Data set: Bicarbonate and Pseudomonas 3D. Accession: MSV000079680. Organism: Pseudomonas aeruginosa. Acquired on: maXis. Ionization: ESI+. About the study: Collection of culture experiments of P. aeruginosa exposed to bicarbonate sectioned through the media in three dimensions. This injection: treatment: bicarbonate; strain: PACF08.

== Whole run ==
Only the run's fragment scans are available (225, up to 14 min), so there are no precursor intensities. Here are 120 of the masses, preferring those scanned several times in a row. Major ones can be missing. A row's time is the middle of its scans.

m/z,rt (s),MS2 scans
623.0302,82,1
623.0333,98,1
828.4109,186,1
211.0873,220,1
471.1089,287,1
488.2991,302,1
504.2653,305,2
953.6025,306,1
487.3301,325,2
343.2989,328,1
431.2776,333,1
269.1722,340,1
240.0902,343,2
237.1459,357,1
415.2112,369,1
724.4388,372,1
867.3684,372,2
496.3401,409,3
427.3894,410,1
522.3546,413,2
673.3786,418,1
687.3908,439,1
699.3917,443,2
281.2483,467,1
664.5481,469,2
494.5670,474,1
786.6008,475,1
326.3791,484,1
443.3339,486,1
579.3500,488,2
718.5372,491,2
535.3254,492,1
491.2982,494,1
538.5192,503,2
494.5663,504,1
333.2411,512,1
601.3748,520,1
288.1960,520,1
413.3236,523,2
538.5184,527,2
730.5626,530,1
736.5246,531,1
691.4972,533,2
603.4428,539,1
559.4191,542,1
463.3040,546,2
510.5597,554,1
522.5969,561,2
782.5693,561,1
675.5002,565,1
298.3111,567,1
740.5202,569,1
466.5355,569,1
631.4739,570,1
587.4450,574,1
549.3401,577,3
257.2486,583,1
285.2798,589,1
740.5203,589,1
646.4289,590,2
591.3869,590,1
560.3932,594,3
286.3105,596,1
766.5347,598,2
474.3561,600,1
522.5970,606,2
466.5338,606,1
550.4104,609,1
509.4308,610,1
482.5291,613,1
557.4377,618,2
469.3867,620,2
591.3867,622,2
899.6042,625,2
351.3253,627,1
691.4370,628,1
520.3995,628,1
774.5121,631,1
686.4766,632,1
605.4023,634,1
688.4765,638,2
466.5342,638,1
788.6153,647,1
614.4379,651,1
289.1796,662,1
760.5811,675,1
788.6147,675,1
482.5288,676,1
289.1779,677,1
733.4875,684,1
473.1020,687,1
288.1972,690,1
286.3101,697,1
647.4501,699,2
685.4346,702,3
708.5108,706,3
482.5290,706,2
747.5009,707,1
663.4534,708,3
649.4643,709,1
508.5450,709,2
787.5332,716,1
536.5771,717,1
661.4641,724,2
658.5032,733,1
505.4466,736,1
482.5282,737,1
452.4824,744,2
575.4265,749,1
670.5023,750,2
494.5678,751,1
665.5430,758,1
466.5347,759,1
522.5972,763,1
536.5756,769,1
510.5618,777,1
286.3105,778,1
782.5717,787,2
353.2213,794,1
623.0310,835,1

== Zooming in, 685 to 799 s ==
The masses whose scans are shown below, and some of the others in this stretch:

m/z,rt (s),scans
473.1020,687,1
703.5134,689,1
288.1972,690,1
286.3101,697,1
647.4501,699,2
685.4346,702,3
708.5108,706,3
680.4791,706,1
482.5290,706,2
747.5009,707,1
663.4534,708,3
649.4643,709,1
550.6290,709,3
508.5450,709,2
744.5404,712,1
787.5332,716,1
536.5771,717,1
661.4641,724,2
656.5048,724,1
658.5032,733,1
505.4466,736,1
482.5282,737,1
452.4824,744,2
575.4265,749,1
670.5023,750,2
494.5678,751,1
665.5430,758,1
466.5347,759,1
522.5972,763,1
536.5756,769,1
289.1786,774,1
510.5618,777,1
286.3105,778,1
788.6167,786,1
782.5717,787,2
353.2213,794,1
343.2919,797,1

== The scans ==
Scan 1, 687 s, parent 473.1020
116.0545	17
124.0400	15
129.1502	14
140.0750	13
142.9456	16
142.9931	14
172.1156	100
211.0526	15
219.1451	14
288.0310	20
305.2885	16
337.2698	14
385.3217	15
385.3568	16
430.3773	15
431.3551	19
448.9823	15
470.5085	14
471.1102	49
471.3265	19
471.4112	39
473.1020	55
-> Low-mass fragments fit 124.0400 C6H6NO2+.

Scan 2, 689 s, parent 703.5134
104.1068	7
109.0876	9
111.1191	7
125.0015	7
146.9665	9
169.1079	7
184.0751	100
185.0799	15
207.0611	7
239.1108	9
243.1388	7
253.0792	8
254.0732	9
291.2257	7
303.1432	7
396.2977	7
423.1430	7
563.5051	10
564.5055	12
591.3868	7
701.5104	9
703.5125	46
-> Low-mass fragments fit 104.1068 C5H14NO+.

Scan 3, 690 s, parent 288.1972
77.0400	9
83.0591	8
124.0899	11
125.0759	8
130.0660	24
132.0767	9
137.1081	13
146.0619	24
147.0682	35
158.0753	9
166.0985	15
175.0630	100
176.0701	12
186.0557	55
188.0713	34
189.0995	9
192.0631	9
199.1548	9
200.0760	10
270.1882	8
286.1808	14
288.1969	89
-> Ion formula probably C18H26NO2+. (p = 0.81).
Peak assignments: 130.0660 C9H8N+; 147.0682 C9H9NO+•; 166.0985 C10H14O2+•; 175.0630 C10H9NO2+•; 176.0701 C10H10NO2+; 188.0713 C11H10NO2+; 288.1969 C18H26NO2+ (precursor)

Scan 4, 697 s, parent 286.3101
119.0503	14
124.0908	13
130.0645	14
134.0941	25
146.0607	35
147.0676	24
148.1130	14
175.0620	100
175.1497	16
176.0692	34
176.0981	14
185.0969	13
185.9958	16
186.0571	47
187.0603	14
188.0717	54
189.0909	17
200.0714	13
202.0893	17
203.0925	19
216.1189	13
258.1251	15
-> Unknown.

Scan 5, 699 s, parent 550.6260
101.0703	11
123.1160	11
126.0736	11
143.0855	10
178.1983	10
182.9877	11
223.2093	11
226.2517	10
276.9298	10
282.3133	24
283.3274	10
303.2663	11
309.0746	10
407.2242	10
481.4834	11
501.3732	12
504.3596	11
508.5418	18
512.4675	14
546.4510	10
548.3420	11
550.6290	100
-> Ion formula probably C38H80N+. A better scan would help confirm this. Much of the strong signal is not assigned to this ion.

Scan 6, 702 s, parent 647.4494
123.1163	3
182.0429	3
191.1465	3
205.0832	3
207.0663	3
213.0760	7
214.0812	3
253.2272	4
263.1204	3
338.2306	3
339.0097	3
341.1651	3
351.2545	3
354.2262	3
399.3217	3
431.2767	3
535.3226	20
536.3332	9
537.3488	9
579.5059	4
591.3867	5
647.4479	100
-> Losses from the precursor: C4H8 to 591.3867. Low-mass fragments fit 123.1163 C9H15+.

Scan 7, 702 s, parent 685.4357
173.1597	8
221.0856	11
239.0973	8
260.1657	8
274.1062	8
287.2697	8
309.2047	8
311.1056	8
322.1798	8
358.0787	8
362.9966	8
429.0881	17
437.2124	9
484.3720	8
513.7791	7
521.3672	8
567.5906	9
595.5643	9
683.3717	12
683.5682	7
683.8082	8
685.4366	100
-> Ion formula probably C42H63NaO4P+. Another ion of the same compound would help confirm this.

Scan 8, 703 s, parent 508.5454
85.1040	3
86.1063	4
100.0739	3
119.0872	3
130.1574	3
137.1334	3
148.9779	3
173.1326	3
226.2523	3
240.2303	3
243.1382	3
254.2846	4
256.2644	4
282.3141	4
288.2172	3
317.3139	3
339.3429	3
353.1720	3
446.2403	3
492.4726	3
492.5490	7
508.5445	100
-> Ion formula probably C34H70NO+.

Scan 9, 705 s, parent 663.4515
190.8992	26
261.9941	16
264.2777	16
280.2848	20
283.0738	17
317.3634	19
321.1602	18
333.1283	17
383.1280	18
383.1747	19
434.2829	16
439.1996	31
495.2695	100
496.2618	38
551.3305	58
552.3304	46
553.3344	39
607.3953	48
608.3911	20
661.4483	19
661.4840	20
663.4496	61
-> The ion is C42H64O4P+. A better scan would help confirm this. Much of the strong signal is not assigned to this ion.

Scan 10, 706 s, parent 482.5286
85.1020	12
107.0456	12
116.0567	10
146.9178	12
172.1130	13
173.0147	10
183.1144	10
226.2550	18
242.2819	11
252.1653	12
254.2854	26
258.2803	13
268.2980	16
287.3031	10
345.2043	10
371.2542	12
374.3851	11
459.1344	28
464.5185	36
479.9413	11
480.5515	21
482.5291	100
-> Losses from the precursor: H2O to 464.5185. Low-mass fragments fit 172.1130 C12H14N+, 85.1020 C6H13+.

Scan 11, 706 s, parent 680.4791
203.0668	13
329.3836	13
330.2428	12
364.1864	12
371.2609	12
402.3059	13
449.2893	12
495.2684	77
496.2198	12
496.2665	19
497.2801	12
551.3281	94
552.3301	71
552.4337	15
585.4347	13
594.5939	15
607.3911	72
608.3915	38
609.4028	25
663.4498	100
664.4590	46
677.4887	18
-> [M+NH4]+ of C42H63O4P; best candidate, uncertain: Tris(2,4-di-tert-butylphenyl)phosphate, CC(C)(C)c1ccc(OP(=O)(Oc2ccc(C(C)(C)C)cc2C(C)(C)C)Oc2ccc(C(C)(C)C)cc2C(C)(C)C)c(C(C)(C)C)c1. (p = 0.63). Class: Organic phosphoric acids and derivatives.
Structure candidates for C42H63O4P [M+NH4]+, most likely first: 63% Tris(2,4-di-tert-butylphenyl)phosphate, CC(C)(C)c1ccc(OP(=O)(Oc2ccc(C(C)(C)C)cc2C(C)(C)C)Oc2ccc(C(C)(C)C)cc2C(C)(C)C)c(C(C)(C)C)c1; 37% other
Peak assignments: 371.2609 C27H33N+•; 495.2684 C30H40O4P+; 497.2801 C30H42O4P+; 551.3281 C34H48O4P+; 607.3911 C38H56O4P+ (C4H11N lost); 609.4028 C38H58O4P+ (C4H9N lost); 663.4498 C42H64O4P+ (NH3 lost); 664.4590 C42H65O4P+•

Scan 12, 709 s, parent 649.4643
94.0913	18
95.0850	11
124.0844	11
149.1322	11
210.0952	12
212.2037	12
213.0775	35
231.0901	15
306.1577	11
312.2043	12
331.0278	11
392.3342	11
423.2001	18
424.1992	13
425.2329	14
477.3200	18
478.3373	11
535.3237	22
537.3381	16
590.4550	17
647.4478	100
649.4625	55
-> Low-mass fragments fit 149.1322 C11H17+, 95.0850 C7H11+.

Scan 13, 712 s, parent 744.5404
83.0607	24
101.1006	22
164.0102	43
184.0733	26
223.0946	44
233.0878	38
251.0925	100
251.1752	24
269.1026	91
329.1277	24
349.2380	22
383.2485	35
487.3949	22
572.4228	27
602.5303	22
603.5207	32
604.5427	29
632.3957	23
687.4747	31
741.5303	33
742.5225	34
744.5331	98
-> Losses from the precursor: C2H8NO4P to 603.5207. Low-mass fragments fit 83.0607 C4H7N2+. Tentative formulas, best first: C44H74NO8+ 0.29.

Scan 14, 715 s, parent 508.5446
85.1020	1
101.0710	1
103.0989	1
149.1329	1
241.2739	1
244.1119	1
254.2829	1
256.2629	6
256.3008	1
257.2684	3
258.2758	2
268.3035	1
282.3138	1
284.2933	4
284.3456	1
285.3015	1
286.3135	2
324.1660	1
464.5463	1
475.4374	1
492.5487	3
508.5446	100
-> Ion formula probably C34H70NO+.

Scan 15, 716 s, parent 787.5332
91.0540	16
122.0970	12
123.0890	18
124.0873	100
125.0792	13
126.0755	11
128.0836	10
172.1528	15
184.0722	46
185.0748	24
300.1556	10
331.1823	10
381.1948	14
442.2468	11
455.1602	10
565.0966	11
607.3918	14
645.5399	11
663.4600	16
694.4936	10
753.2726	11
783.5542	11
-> Low-mass fragments fit 122.0970 C8H12N+, 91.0540 C7H7+.

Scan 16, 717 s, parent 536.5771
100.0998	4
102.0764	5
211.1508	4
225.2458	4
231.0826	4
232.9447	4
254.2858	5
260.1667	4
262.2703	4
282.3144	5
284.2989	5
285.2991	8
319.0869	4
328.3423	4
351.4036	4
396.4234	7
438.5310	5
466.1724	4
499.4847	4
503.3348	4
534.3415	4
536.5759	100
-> Ion formula probably C36H74NO+.

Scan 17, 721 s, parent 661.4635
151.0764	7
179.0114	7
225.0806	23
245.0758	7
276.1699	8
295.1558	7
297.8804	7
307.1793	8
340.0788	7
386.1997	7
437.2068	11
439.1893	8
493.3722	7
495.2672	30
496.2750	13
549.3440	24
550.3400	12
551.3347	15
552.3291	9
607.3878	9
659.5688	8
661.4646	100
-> Ion formula probably C37H66NaO8+. The call may need more than this one scan.

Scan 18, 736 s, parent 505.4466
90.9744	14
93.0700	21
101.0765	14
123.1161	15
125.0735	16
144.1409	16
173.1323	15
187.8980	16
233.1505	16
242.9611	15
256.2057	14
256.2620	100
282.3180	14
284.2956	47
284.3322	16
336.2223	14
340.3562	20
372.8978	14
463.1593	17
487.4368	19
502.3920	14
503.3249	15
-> Losses from the precursor: H2O to 487.4368. Tentative formulas, best first: C30H57N4O2+ 0.53. Top candidate: [M+H]+ of C30H56N4O2. Under C30H57N4O2+: assigned ions: 487.4368 C30H55N4O+, 340.3562 C22H46NO+, 284.3322 C19H42N+, 284.2956 C18H38NO+, 256.2620 C16H34NO+, 256.2057 C18H26N+, 173.1323 C13H17+, 123.1161 C9H15+, 93.0700 C7H9+.

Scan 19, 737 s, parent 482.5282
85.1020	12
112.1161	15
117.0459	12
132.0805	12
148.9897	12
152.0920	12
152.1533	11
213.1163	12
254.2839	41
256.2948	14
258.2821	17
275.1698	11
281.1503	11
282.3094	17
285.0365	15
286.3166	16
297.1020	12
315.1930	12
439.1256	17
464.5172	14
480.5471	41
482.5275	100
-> Losses from the precursor: H2O to 464.5172. Low-mass fragments fit 132.0805 C9H10N+, 85.1020 C6H13+.

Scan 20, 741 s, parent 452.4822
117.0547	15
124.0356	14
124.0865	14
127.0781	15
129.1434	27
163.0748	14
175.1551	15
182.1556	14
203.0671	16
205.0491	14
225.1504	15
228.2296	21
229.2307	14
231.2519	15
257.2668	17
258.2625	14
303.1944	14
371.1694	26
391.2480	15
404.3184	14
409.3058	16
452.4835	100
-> Ion formula probably C30H62NO+. A better scan would help confirm this. Much of the strong signal is not assigned to this ion.

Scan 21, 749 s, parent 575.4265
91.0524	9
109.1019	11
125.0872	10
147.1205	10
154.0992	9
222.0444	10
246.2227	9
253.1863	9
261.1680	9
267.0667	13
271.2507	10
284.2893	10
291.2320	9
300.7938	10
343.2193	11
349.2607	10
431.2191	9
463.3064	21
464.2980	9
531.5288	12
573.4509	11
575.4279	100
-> Ion formula probably C33H60NaO6+. Another ion of the same compound would help confirm this.

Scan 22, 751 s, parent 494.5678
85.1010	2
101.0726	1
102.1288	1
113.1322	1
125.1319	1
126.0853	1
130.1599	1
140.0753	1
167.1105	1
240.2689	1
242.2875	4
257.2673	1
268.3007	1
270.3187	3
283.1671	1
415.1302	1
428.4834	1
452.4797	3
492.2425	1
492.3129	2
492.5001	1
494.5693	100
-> Ion formula probably C34H72N+. A better scan would help confirm this.

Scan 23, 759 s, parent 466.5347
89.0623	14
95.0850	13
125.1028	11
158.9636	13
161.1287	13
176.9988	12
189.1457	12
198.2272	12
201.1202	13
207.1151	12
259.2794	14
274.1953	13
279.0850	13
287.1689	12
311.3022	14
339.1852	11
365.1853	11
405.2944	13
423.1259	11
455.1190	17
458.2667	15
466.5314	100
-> Ion formula probably C32H68N+. Much of the strong signal is not assigned to this ion.

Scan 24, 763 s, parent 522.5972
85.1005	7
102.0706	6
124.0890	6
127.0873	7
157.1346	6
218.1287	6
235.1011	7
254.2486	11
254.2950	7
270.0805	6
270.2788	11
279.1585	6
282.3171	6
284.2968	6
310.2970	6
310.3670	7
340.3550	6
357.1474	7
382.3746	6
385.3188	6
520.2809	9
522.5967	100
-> Ion formula probably C36H76N+.

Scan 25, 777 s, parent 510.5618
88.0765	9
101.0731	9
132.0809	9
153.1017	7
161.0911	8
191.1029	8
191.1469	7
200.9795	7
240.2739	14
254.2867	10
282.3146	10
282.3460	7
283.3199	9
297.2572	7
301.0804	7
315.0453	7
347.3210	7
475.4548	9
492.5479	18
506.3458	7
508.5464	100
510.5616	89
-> Ion formula probably C34H72NO+.

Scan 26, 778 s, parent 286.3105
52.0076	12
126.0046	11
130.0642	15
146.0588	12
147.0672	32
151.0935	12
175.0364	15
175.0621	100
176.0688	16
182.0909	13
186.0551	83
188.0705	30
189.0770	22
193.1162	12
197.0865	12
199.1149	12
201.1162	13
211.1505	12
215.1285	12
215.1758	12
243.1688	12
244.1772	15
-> Unknown.

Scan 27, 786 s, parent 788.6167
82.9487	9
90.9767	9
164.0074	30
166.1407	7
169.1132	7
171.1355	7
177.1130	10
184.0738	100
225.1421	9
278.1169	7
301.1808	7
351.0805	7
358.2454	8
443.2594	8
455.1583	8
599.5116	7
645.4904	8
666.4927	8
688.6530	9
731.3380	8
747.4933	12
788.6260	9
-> The ion is C44H87NO8P+. (p = 0.91).
Peak assignments: 184.0738 C5H15NO4P+; 301.1808 C19H25O3+

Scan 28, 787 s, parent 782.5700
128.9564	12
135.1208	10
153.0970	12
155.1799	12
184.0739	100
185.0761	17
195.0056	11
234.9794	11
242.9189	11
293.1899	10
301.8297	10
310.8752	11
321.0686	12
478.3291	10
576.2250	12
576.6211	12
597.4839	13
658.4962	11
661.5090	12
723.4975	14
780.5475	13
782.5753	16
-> Likely the lipid PC 36:4 (C44H80NO8P, [M+H]+). (p = 0.74).
Peak assignments: 155.1799 C11H23+; 195.0056 C5H8O6P+; 293.1899 C21H25O+; 478.3291 C24H49NO6P+; 661.5090 C43H67NO4+•; 723.4975 C41H72O8P+ (C3H9N lost); 782.5753 C44H81NO8P+ (precursor)

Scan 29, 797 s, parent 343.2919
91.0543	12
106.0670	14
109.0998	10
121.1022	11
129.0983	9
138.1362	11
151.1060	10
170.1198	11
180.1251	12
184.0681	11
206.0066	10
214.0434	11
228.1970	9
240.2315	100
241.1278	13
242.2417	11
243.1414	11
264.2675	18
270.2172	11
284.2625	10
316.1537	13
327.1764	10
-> Low-mass fragments fit 121.1022 C9H13+, 91.0543 C7H7+.

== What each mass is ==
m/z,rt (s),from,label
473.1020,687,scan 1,unlabelled
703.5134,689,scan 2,unlabelled
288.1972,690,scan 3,tentatively C18H26NO2+
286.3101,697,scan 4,unlabelled
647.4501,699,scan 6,unlabelled
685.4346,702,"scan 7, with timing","probably [M+Na]+ of the molecule that gives 680.4791 (tentatively Tris(2,4-di-tert-butylphenyl)phosphate), usually a lab contaminant"
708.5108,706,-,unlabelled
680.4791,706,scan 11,"tentatively Tris(2,4-di-tert-butylphenyl)phosphate, C42H63O4P [M+NH4]+, usually a lab contaminant"
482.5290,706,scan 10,unlabelled
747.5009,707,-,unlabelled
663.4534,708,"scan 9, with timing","probably [M+H]+ of the molecule that gives 680.4791 (tentatively Tris(2,4-di-tert-butylphenyl)phosphate), usually a lab contaminant"
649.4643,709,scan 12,unlabelled
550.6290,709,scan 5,tentatively C38H80N+ (the spectrum may be mixed)
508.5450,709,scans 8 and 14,tentatively C34H70NO+
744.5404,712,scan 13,unlabelled
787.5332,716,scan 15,unlabelled
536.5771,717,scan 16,tentatively C36H74NO+
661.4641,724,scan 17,tentatively C37H66NaO8+
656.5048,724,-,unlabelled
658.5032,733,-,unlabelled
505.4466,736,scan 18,unlabelled
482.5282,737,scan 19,unlabelled
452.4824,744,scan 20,tentatively C30H62NO+ (the spectrum may be mixed)
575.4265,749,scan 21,tentatively C33H60NaO6+
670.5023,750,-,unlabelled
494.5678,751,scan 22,tentatively C34H72N+
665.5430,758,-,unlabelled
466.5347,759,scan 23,tentatively C32H68N+ (the spectrum may be mixed)
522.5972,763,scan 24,tentatively C36H76N+
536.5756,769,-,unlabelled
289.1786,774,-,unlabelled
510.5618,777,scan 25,tentatively C34H72NO+
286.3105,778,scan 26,unlabelled
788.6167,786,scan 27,C44H87NO8P+
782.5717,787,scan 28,"likely PC 36:4, C44H80NO8P [M+H]+"
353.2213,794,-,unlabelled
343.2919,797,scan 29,unlabelled

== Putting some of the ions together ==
- At 706 s, 3 masses probably come from one molecule, tentatively Tris(2,4-di-tert-butylphenyl)phosphate (C42H63O4P), usually a lab contaminant: 680.4791 [M+NH4]+, 663.4534 [M+H]+ and 685.4346 [M+Na]+.